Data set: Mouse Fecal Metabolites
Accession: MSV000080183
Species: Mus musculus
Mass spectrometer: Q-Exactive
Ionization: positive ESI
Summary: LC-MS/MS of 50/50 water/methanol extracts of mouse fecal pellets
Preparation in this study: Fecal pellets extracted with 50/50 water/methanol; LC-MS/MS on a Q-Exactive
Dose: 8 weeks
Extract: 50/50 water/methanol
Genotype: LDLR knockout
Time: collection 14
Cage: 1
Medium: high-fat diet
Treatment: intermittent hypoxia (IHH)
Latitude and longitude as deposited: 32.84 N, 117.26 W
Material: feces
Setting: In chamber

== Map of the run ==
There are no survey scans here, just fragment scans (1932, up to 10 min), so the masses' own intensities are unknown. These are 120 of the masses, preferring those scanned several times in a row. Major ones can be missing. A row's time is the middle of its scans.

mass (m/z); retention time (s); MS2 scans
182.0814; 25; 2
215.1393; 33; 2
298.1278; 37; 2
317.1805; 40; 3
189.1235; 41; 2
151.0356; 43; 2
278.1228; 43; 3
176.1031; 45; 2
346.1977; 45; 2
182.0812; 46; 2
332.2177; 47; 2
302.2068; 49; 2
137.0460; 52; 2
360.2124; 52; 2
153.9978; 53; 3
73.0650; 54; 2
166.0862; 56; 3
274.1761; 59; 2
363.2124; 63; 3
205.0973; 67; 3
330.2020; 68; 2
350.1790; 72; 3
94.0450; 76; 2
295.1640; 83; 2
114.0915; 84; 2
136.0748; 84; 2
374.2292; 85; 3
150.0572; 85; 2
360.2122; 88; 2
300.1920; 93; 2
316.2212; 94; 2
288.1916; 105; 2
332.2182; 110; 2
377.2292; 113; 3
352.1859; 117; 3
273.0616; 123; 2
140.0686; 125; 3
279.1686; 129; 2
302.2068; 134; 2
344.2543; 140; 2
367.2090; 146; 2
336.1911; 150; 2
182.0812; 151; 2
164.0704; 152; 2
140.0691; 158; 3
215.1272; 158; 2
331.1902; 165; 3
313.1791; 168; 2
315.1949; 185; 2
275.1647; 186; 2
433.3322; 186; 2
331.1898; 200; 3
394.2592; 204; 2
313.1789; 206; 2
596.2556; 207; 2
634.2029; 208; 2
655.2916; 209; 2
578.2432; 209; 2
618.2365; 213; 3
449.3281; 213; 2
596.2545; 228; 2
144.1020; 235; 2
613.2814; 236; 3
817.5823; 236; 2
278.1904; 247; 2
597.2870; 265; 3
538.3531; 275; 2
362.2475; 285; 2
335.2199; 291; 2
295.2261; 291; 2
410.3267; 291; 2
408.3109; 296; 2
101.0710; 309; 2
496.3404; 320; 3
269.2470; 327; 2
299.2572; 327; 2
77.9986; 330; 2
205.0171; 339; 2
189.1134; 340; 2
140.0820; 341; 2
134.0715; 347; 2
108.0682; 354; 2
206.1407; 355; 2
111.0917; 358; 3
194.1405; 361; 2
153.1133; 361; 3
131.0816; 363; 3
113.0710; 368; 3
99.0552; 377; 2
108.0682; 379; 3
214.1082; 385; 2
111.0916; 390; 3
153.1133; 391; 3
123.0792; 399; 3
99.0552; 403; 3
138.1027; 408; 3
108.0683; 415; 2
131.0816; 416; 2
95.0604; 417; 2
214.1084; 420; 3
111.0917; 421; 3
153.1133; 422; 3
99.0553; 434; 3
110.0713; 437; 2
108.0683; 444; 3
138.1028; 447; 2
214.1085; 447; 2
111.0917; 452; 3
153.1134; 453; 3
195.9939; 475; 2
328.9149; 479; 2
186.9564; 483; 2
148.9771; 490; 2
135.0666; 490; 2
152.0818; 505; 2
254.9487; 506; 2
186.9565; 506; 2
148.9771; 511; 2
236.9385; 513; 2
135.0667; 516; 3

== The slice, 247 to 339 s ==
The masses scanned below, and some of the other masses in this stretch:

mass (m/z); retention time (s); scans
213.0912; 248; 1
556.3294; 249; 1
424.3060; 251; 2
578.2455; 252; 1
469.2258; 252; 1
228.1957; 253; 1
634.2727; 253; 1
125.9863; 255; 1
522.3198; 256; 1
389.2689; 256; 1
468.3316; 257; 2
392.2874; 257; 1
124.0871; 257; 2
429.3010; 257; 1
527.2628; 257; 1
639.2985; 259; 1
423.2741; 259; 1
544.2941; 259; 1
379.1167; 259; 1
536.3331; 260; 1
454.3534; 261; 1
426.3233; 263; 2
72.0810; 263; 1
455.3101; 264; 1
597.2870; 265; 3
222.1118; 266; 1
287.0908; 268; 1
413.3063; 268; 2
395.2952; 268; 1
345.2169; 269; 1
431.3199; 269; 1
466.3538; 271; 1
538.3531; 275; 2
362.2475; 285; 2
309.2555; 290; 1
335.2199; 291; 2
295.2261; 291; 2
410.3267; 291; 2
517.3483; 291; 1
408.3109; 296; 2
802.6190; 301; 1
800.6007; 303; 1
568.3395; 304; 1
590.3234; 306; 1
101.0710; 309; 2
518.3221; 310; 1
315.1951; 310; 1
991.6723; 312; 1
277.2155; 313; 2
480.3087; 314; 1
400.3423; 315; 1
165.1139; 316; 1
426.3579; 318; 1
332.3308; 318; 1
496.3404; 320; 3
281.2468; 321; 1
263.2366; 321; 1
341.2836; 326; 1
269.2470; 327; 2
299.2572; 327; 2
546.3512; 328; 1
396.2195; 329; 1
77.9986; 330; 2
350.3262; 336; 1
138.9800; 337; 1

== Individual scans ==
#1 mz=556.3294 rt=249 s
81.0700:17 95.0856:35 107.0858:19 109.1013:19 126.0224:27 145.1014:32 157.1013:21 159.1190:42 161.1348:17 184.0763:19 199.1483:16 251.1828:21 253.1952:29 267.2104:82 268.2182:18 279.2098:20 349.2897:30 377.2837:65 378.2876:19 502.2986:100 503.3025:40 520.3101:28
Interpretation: Ion C29H50NO7S+, likely [M+H]+ of C29H49NO7S; structure open.
Peaks:
81.0700 = C6H9+
95.0856 = C7H11+
107.0858 = C8H11+
109.1013 = C8H13+
126.0224 = C2H8NO3S+
145.1014 = C11H13+
157.1013 = C12H13+
184.0763 = C12H10NO+
199.1483 = C15H19+
251.1828 = C16H27S+
253.1952 = C19H25+
267.2104 = C20H27+
268.2182 = C20H28+•
279.2098 = C21H27+
349.2897 = C26H37+
377.2837 = C27H37O+
502.2986 = C29H44NO4S+ (3 H2O lost)
520.3101 = C29H46NO5S+ (2 H2O lost)

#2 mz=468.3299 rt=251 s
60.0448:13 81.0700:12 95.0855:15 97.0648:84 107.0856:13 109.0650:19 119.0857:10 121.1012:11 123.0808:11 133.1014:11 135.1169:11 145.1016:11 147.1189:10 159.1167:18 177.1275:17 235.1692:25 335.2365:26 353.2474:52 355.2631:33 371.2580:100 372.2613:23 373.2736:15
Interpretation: Ion formula probably C26H46NO6+.
Peaks:
81.0700 = C6H9+
95.0855 = C7H11+
97.0648 = C6H9O+
107.0856 = C8H11+
109.0650 = C7H9O+
119.0857 = C9H11+
121.1012 = C9H13+
123.0808 = C8H11O+
133.1014 = C10H13+
135.1169 = C10H15+
145.1016 = C11H13+
159.1167 = C12H15+
177.1275 = C12H17O+
235.1692 = C15H23O2+
335.2365 = C24H31O+
353.2474 = C24H33O2+
355.2631 = C24H35O2+
371.2580 = C24H35O3+
373.2736 = C24H37O3+

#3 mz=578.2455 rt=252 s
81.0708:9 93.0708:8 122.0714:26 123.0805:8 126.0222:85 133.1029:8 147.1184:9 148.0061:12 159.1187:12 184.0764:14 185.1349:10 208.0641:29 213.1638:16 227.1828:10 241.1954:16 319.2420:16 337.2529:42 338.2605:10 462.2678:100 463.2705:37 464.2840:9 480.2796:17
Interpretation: Ion formula C26H44NO9S2+; adduct and structure open. Another ion of the same compound would help confirm this.
Peaks:
81.0708 = C6H9+
93.0708 = C7H9+
123.0805 = C8H11O+
126.0222 = C2H8NO3S+
148.0061 = C4H6NO3S+
184.0764 = C12H10NO+
185.1349 = C11H21S+
208.0641 = C7H14NO4S+
213.1638 = C16H21+
227.1828 = C14H27S+
241.1954 = C18H25+
319.2420 = C24H31+
337.2529 = C24H33O+
338.2605 = C24H34O+•
462.2678 = C22H40NO9+ (C4H4S2 lost)
464.2840 = C22H42NO9+ (C4H2S2 lost)
480.2796 = C26H42NO5S+ (H2O4S lost)

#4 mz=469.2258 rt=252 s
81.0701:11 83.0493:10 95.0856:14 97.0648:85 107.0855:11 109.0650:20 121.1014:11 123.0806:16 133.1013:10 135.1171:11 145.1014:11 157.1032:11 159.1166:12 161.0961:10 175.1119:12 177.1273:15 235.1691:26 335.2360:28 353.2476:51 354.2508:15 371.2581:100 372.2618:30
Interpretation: Ion C24H37O7S+, likely [M+H]+ of C24H36O7S; structure open.
Peaks:
81.0701 = C6H9+
83.0493 = C5H7O+
95.0856 = C7H11+
97.0648 = C6H9O+
107.0855 = C8H11+
109.0650 = C7H9O+
121.1014 = C9H13+
123.0806 = C8H11O+
133.1013 = C10H13+
135.1171 = C10H15+
145.1014 = C11H13+
159.1166 = C12H15+
161.0961 = C11H13O+
175.1119 = C12H15O+
177.1273 = C12H17O+
235.1691 = C15H23O2+
371.2581 = C24H35O3+ (H2O4S lost)

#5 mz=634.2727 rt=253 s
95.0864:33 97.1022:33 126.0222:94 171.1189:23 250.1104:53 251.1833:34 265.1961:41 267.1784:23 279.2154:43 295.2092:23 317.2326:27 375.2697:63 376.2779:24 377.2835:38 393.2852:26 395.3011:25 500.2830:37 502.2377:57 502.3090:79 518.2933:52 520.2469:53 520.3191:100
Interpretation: Fragments with one fitting formula: 97.1022 C7H13+, 95.0864 C7H11+.

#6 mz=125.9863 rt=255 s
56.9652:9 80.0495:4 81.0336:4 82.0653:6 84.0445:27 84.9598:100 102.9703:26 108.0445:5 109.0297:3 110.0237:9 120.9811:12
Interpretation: Probably not a sample metabolite as such: calcium adduct ion, CaC3H4NO2+.

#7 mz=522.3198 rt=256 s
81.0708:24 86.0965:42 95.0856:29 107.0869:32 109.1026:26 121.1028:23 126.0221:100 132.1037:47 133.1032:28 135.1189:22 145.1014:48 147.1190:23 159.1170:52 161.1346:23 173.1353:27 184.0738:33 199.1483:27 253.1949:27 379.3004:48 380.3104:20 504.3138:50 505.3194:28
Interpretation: Fragments with one fitting formula: 159.1170 C12H15+, 145.1014 C11H13+, 95.0856 C7H11+, 86.0965 C5H12N+, 81.0708 C6H9+.

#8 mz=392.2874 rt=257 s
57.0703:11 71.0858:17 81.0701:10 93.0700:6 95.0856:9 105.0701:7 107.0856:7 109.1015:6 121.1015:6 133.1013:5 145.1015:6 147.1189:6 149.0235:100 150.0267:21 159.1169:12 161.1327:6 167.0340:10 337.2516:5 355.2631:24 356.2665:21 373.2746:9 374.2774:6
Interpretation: Ion formula C24H39O4+; adduct and structure open. What was isolated is the M+1 isotope of that ion.

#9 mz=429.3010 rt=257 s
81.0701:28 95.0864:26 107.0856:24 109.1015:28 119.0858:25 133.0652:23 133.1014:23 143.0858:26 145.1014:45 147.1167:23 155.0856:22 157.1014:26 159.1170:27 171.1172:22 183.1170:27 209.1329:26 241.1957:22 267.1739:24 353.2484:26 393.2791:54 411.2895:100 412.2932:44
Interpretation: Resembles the [M+H-H2O]+ spectrum of Gitoxigenin (CC12CCC(O)CC1CCC1C2CCC2(C)C(C3=CC(=O)OC3)C(O)CC12O, m/z 373.2373); the precursor differs by +C4H8. Ion formula C27H41O4+. Treat the relationship as a lead only.
Peaks:
81.0701 = C6H9+
95.0864 = C7H11+
107.0856 = C8H11+
109.1015 = C8H13+
119.0858 = C9H11+
133.1014 = C10H13+
143.0858 = C11H11+
145.1014 = C11H13+
147.1167 = C11H15+
155.0856 = C12H11+
157.1014 = C12H13+
159.1170 = C12H15+
171.1172 = C13H15+
183.1170 = C14H15+
209.1329 = C16H17+
241.1957 = C18H25+ (C9H16O4 lost)
393.2791 = C27H37O2+ (2 H2O lost)
411.2895 = C27H39O3+ (H2O lost)

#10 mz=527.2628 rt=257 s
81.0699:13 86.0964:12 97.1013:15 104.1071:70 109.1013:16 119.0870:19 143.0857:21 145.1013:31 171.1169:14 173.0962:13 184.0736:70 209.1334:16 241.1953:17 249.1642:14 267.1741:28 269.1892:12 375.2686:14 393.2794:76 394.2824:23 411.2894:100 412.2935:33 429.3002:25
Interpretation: Fragments with one fitting formula: 171.1169 C13H15+, 145.1013 C11H13+, 143.0857 C11H11+, 109.1013 C8H13+, 104.1071 C5H14NO+, 97.1013 C7H13+, 86.0964 C5H12N+, 81.0699 C6H9+.

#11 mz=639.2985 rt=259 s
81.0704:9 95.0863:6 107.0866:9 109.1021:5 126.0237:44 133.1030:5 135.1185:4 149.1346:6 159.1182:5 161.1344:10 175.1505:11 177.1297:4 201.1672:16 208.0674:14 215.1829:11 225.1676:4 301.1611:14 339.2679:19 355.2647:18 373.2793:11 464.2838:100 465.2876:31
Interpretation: Fragments with one fitting formula: 107.0866 C8H11+, 95.0863 C7H11+, 81.0704 C6H9+.

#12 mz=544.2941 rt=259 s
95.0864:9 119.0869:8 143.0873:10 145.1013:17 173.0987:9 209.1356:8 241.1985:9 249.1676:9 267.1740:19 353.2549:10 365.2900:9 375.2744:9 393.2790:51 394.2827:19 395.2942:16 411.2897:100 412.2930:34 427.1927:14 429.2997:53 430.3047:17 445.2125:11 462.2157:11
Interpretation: Ion formula C27H46NO8S+; adduct and structure open.

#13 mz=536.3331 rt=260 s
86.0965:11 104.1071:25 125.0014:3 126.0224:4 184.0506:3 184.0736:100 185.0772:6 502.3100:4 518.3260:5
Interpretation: Tentatively the lipid LPC 18:2;O (C26H50NO8P, [M+H]+).
Peaks:
86.0965 = C5H12N+
104.1071 = C5H14NO+
184.0736 = C5H15NO4P+
518.3260 = C26H49NO7P+ (H2O lost)

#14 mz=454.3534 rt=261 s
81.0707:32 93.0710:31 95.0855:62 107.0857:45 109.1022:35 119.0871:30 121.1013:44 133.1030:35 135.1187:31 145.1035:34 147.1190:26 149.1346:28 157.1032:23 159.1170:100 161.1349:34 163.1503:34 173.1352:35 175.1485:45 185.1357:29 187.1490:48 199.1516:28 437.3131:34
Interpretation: Ion formula probably C26H48NO5+.

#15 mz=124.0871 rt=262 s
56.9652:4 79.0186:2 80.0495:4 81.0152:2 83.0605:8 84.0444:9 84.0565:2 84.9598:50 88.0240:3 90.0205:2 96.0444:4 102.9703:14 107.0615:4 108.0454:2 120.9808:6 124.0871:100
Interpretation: Ion formula C6H10N3+; adduct and structure open. Possibly formed in the source.

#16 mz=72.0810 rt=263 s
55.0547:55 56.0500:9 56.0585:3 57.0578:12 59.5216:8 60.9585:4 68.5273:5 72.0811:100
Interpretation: Ion C4H10N+, likely [M+H]+ of C4H9N; structure open.
Peaks:
55.0547 = C4H7+ (NH3 lost)
56.0500 = C3H6N+ (CH4 lost)
72.0811 = precursor

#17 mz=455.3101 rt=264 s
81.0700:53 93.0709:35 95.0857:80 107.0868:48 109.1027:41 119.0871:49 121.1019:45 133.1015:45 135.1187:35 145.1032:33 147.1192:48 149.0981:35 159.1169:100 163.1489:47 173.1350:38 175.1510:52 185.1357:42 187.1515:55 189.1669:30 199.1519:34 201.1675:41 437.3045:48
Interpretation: Fragments with one fitting formula: 163.1489 C12H19+, 159.1169 C12H15+, 133.1015 C10H13+, 121.1019 C9H13+, 95.0857 C7H11+, 93.0709 C7H9+, 81.0700 C6H9+.

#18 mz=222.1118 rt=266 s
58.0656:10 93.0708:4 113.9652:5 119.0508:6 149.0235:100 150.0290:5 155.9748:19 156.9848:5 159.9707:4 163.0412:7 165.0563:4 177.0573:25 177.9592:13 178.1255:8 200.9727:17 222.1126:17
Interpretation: Ion formula probably C12H16NO3+. The call may need more than this one scan.
Peaks:
58.0656 = C3H8N+ (C9H8O3 lost)
93.0708 = C7H9+ (C5H7NO3 lost)
149.0235 = C8H5O3+ (C4H11N lost)
222.1126 = precursor

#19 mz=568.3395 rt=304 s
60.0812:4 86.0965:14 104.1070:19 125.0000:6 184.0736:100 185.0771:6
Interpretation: Lipid: LPC 22:6 (C30H50NO7P, [M+H]+).
Peaks:
86.0965 = C5H12N+
104.1070 = C5H14NO+
125.0000 = C2H6O4P+
184.0736 = C5H15NO4P+

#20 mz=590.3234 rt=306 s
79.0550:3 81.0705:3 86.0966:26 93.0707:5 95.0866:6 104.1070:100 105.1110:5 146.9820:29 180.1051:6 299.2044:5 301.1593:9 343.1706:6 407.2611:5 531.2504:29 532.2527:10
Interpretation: Elutes with scan 19, and the two masses fit one molecule, C30H50NO7P, as [M+H]+ there and [M+Na]+ here. Tentatively the lipid LPC 22:6 (C30H50NO7P, [M+Na]+).
Peaks:
86.0966 = C5H12N+
93.0707 = C7H9+
104.1070 = C5H14NO+
146.9820 = C2H5NaO4P+
301.1593 = C22H21O+
531.2504 = C27H41NaO7P+ (C3H9N lost)

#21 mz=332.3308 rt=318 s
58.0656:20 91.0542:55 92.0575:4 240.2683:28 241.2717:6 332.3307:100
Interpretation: Ion formula C23H42N+; adduct and structure open. Class: Benzene and substituted derivatives.
Peaks:
58.0656 = C3H8N+
91.0542 = C7H7+
240.2683 = C16H34N+ (C7H8 lost)
332.3307 = precursor

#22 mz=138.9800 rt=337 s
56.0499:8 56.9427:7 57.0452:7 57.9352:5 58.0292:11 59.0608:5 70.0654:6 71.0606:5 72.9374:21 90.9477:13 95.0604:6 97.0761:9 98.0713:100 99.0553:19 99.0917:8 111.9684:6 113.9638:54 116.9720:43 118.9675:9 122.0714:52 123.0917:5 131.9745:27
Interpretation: Unassigned.

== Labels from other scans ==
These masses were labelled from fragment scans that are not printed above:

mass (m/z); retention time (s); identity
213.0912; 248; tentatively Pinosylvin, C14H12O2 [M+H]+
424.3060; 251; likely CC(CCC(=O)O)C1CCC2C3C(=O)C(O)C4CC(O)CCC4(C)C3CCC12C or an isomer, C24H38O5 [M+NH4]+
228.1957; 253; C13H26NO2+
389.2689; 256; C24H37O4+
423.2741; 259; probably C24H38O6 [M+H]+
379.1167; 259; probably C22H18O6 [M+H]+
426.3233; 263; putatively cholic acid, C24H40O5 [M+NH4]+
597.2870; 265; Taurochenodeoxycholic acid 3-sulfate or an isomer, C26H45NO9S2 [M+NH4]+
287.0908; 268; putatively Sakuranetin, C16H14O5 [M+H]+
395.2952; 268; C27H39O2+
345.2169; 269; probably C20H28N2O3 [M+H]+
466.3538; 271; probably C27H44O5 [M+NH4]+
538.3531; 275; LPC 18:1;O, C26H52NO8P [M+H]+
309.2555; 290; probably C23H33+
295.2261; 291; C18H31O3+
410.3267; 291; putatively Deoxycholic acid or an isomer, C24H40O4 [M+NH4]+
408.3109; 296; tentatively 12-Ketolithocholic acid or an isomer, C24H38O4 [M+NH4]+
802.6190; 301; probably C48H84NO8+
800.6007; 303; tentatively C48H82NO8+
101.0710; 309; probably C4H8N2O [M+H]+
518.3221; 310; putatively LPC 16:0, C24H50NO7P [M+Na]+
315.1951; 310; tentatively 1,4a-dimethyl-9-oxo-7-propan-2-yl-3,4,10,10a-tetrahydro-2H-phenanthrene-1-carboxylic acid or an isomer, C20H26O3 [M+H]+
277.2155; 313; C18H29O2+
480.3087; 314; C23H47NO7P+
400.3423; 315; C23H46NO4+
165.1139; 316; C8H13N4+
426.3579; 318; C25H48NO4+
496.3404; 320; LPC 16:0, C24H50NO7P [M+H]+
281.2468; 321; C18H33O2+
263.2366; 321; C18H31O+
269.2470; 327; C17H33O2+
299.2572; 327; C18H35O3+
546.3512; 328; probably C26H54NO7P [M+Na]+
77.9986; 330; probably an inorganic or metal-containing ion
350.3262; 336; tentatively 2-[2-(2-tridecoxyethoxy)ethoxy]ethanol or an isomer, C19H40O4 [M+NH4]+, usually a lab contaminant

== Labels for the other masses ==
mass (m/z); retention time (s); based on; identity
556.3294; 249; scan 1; probably C29H49NO7S [M+H]+
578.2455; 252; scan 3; probably C26H44NO9S2+
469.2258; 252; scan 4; probably C24H36O7S [M+H]+
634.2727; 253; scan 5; no label
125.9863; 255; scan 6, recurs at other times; probably a calcium adduct ion (perhaps background, or a peak's tail)
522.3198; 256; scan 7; no label
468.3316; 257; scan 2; tentatively C26H46NO6+
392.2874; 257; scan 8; perhaps an isotope peak of C24H39O4+
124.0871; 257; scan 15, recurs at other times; probably C6H10N3+ (perhaps background, or a peak's tail)
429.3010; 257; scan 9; C27H41O4+
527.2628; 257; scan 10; no label
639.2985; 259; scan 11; no label
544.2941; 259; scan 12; probably C27H46NO8S+
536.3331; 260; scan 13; tentatively LPC 18:2;O, C26H50NO8P [M+H]+
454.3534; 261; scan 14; tentatively C26H48NO5+
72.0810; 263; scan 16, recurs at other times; probably C4H9N [M+H]+ (perhaps background, or a peak's tail)
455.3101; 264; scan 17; no label
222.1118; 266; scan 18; tentatively C12H16NO3+
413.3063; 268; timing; probably [M+H-2H2O]+ of the molecule that gives 466.3538 (C27H44O5)
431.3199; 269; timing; probably [M+H-H2O]+ of the molecule that gives 466.3538 (C27H44O5)
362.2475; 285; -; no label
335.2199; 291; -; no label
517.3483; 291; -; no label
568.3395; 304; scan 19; LPC 22:6, C30H50NO7P [M+H]+
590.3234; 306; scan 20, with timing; probably [M+Na]+ of the molecule that gives 568.3395 (LPC 22:6)
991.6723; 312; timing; probably [2M+H]+ of the molecule that gives 518.3221 (putatively LPC 16:0)
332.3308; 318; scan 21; C23H42N+
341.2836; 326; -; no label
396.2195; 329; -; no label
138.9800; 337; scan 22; no label

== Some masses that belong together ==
- At 271 s, 3 masses probably come from one molecule, C27H44O5: 466.3538 [M+NH4]+, 431.3199 [M+H-H2O]+ and 413.3063 [M+H-2H2O]+.
- At 304 s, 2 masses probably come from one molecule, LPC 22:6 (C30H50NO7P): 568.3395 [M+H]+ and 590.3234 [M+Na]+.
- At 310 s, 2 masses probably come from one molecule, putatively LPC 16:0 (C24H50NO7P): 518.3221 [M+Na]+ and 991.6723 [2M+H]+.